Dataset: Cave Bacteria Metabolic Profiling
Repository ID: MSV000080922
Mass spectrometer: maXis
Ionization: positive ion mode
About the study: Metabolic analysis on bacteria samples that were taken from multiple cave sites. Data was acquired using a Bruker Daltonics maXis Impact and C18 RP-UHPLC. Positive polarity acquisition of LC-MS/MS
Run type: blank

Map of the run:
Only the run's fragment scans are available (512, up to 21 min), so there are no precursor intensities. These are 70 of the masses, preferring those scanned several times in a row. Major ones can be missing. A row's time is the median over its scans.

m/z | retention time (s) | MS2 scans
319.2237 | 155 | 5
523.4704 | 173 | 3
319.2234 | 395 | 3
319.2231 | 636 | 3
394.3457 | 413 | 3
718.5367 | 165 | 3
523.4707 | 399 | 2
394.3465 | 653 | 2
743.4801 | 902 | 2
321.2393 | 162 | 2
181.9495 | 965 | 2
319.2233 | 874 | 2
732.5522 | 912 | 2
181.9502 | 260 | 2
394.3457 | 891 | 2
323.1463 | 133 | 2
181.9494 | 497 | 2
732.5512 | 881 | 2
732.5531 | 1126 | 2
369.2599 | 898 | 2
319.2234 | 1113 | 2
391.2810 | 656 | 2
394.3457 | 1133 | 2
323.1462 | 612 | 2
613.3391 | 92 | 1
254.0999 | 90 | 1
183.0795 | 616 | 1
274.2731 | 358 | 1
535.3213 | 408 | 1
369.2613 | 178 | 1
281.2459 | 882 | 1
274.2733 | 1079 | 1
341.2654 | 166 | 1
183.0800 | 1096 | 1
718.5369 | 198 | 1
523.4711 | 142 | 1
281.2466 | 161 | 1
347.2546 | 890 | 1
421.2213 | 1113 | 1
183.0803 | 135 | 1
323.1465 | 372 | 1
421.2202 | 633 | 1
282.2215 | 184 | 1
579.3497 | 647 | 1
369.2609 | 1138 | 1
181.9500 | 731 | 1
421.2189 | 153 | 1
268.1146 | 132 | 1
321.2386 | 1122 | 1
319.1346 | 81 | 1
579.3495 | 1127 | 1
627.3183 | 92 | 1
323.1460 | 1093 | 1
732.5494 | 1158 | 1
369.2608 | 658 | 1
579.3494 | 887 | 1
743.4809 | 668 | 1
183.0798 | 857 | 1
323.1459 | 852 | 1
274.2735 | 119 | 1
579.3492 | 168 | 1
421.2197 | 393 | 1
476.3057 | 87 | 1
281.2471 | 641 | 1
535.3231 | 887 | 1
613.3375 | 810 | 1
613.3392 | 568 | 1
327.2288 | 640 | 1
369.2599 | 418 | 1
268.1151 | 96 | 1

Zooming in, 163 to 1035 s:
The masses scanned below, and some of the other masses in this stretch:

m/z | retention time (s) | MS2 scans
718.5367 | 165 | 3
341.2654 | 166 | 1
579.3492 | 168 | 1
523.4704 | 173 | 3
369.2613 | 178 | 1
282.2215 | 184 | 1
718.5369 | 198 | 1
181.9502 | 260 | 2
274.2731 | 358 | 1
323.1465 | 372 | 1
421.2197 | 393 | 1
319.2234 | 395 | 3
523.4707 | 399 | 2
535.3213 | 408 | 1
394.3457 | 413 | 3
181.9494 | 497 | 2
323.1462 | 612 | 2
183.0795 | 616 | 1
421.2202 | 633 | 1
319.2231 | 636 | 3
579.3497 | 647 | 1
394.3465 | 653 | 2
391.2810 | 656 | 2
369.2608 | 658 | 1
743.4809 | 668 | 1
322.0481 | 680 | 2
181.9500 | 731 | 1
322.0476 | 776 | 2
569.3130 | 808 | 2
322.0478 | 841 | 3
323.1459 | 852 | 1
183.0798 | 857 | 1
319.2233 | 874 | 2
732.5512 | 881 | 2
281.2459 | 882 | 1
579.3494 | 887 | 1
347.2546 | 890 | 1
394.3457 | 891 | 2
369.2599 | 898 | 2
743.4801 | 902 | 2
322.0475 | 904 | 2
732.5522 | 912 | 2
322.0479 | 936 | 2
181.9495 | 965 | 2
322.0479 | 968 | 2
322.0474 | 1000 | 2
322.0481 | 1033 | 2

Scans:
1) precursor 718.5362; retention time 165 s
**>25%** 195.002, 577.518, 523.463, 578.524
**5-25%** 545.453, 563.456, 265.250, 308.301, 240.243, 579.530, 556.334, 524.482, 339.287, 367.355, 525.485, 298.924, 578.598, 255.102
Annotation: Level 3: PE 34:1 | C39H76NO8P | [M+H]+.
Peak formulas, by exact mass:
- 255.102: C16H15O3+
- 265.250: C18H33O+
- 339.287: C21H39O3+
- 367.355: C24H47O2+
- 524.482: C36H62NO+
- 577.518: C37H69O4+

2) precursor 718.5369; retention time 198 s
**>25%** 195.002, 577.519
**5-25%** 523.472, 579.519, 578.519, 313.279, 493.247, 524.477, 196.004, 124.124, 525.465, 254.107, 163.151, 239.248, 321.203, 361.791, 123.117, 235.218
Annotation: [M+H]+ of PE 34:1, C39H76NO8P (rule-based lipid annotation). Only the total of carbons and double bonds is known.
Peak formulas, by exact mass:
- 123.117: C9H15+
- 321.203: C19H29O4+
- 523.472: C33H63O4+
- 577.519: C37H69O4+

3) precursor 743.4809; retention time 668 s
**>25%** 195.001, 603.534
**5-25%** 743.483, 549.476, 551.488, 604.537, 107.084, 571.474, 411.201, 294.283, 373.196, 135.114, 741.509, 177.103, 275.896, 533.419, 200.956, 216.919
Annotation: Formula candidates: C38H73NaO10P+, score 0.13.

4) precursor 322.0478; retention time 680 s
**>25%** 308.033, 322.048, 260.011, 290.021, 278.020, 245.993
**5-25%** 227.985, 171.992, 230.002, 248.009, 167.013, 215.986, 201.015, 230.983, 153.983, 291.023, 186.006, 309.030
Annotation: Precursor loses CH4O to 290.021. Formula candidates: C15H13ClNO5+, score 0.09.

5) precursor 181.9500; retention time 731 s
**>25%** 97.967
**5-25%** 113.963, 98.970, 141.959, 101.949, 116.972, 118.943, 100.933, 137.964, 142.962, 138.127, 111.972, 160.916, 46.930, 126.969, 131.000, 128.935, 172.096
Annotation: Likely inorganic or metal-containing ion. This scan alone may not settle the call.

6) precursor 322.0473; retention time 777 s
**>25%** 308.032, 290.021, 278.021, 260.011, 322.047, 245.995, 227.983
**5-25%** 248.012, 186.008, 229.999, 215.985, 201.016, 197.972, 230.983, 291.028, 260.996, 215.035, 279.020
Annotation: Precursor loses CH4O to 290.021, C3H9NO2 to 230.983. Formula candidates: C15H13ClNO5+, score 0.09.

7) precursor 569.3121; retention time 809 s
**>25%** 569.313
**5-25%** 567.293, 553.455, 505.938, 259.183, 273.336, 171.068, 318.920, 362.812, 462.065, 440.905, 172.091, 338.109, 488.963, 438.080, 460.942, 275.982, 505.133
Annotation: Tentative composition C24H50NaO13+. Another ion of the same compound would help confirm this.

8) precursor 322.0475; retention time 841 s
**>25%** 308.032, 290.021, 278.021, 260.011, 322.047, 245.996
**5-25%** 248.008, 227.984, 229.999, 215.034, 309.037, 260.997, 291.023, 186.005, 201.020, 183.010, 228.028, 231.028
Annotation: Precursor loses CH4O to 290.021. Formula candidates: C15H13ClNO5+, score 0.19.

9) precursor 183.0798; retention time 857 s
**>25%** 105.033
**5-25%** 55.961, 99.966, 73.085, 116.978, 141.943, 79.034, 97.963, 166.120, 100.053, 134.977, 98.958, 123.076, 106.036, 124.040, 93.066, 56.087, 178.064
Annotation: Tentatively Benzophenone, O=C(c1ccccc1)c1ccccc1 (C13H10O, [M+H]+). Likely class: Benzene and substituted derivatives. This scan alone may not settle the call.
Peak formulas, by exact mass:
- 105.033: C7H5O+
Candidates for C13H10O [M+H]+, with the chance of each:
- Benzophenone, O=C(c1ccccc1)c1ccccc1, p=70%
- 1-phenylhepta-3,5-diyn-1-one, CC#CC#CCC(=O)c1ccccc1, p=6%
- 2-cyclopenta-2,4-dien-1-ylidene-1-phenylethanone, O=C(C=C1C=CC=C1)c1ccccc1, p=4%
- C=C1C=CC=C1C(=O)c1ccccc1 (in silico), p=3%
- not listed, p=17%

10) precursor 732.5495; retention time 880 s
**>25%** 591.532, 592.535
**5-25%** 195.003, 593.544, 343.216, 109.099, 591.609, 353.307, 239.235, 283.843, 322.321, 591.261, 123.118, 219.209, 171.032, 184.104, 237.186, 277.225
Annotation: [M+H]+ of PE 35:1, C40H78NO8P (rule-based lipid annotation).
Peak formulas, by exact mass:
- 123.118: C9H15+
- 195.003: C5H8O6P+
- 219.209: C16H27+
- 237.186: C15H25O2+
- 239.235: C16H31O+
- 353.307: C22H41O3+
- 591.532: C38H71O4+

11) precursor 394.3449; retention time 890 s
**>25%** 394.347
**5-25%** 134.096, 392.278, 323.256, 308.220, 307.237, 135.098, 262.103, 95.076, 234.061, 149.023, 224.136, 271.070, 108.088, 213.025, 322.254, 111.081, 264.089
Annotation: Tentative composition C28H44N+. This scan alone may not settle the call.

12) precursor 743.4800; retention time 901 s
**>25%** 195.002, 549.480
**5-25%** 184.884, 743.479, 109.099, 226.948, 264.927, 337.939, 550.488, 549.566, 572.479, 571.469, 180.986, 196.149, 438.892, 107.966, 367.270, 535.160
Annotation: C38H73NaO10P+; most likely C38H73O10P as [M+Na]+. No structure assigned. Likely class: Glycerophospholipids.
Peak formulas, by exact mass:
- 180.986: C2H7NaO6P+
- 195.002: C3H9NaO6P+
- 743.479: C38H73NaO10P+ precursor

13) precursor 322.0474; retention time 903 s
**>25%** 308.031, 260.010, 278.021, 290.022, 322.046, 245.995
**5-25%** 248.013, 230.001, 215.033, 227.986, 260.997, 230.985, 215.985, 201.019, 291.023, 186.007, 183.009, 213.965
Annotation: Precursor loses CH4O to 290.022. Formula candidates: C13H12N3O5S+, score 0.09.

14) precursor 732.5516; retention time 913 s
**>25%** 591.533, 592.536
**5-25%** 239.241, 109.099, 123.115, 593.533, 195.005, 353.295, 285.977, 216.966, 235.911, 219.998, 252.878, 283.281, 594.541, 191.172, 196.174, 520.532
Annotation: phosphatidylethanolamine; PE 35:1; C40H78NO8P; [M+H]+.
Peak formulas, by exact mass:
- 123.115: C9H15+
- 195.005: C5H8O6P+
- 591.533: C38H71O4+
- 593.533: C34H74O5P+

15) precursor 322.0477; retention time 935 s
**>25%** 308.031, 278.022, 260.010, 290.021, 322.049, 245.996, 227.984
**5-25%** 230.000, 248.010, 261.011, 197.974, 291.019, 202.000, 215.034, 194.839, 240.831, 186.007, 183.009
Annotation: Precursor loses CH4O to 290.021. Formula candidates: C13H12N3O5S+, score 0.17.

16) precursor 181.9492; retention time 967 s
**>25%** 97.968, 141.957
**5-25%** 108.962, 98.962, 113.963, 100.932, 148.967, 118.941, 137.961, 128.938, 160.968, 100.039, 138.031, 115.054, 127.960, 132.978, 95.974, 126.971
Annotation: Likely inorganic or metal-containing ion. This scan alone may not settle the call.

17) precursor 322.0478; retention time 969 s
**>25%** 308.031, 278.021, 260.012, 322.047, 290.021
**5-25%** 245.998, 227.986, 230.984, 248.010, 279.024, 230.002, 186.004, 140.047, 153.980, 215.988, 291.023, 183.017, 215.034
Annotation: Precursor loses CH4O to 290.021, C3H9NO2 to 230.984. Formula candidates: C13H12N3O5S+, score 0.39.

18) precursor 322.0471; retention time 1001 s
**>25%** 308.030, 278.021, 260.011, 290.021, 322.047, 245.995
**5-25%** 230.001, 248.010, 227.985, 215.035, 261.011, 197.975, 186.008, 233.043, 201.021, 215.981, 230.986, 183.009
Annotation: Precursor loses CH4O to 290.021. Formula candidates: C13H12N3O5S+, score 0.10.

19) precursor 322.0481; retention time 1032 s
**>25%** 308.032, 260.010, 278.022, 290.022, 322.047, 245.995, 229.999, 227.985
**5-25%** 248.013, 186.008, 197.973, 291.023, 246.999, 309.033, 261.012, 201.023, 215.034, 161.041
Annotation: Precursor loses CH4O to 290.022. Formula candidates: C13H12N3O5S+, score 0.45.

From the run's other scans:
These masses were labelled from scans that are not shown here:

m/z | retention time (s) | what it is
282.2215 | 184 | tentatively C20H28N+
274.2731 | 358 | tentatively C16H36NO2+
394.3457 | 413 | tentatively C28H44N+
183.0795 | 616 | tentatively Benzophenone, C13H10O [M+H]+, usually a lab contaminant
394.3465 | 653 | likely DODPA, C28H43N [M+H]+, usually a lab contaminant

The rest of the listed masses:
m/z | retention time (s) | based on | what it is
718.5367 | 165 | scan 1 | PE 34:1, C39H76NO8P [M+H]+
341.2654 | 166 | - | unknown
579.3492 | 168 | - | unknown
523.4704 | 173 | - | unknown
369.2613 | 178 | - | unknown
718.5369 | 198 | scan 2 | PE 34:1, C39H76NO8P [M+H]+
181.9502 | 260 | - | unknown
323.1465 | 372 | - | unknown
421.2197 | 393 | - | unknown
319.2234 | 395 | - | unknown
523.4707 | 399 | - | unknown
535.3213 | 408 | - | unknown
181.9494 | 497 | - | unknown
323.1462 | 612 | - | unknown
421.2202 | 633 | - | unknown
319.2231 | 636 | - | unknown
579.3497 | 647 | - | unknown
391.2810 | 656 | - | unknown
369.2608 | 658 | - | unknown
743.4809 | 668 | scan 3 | unknown
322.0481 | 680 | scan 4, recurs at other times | unknown (perhaps background, or a peak's tail)
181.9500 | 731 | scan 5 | probably an inorganic or metal-containing ion
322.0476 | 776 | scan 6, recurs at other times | unknown (perhaps background, or a peak's tail)
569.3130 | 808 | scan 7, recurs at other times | tentatively C24H50NaO13+ (perhaps background, or a peak's tail)
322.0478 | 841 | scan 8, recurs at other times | unknown (perhaps background, or a peak's tail)
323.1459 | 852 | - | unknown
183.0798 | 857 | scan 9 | tentatively Benzophenone, C13H10O [M+H]+, usually a lab contaminant
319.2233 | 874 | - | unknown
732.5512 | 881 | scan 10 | PE 35:1, C40H78NO8P [M+H]+
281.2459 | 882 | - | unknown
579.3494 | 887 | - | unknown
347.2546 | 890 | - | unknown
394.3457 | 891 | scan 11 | tentatively C28H44N+
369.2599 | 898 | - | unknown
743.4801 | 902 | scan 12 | probably C38H73O10P [M+Na]+
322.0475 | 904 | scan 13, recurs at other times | unknown (perhaps background, or a peak's tail)
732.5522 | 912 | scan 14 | PE 35:1, C40H78NO8P [M+H]+
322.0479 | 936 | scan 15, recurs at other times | unknown (perhaps background, or a peak's tail)
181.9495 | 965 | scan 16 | probably an inorganic or metal-containing ion
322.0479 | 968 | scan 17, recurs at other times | unknown (perhaps background, or a peak's tail)
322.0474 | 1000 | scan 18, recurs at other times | unknown (perhaps background, or a peak's tail)
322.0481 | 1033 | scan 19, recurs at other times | unknown (perhaps background, or a peak's tail)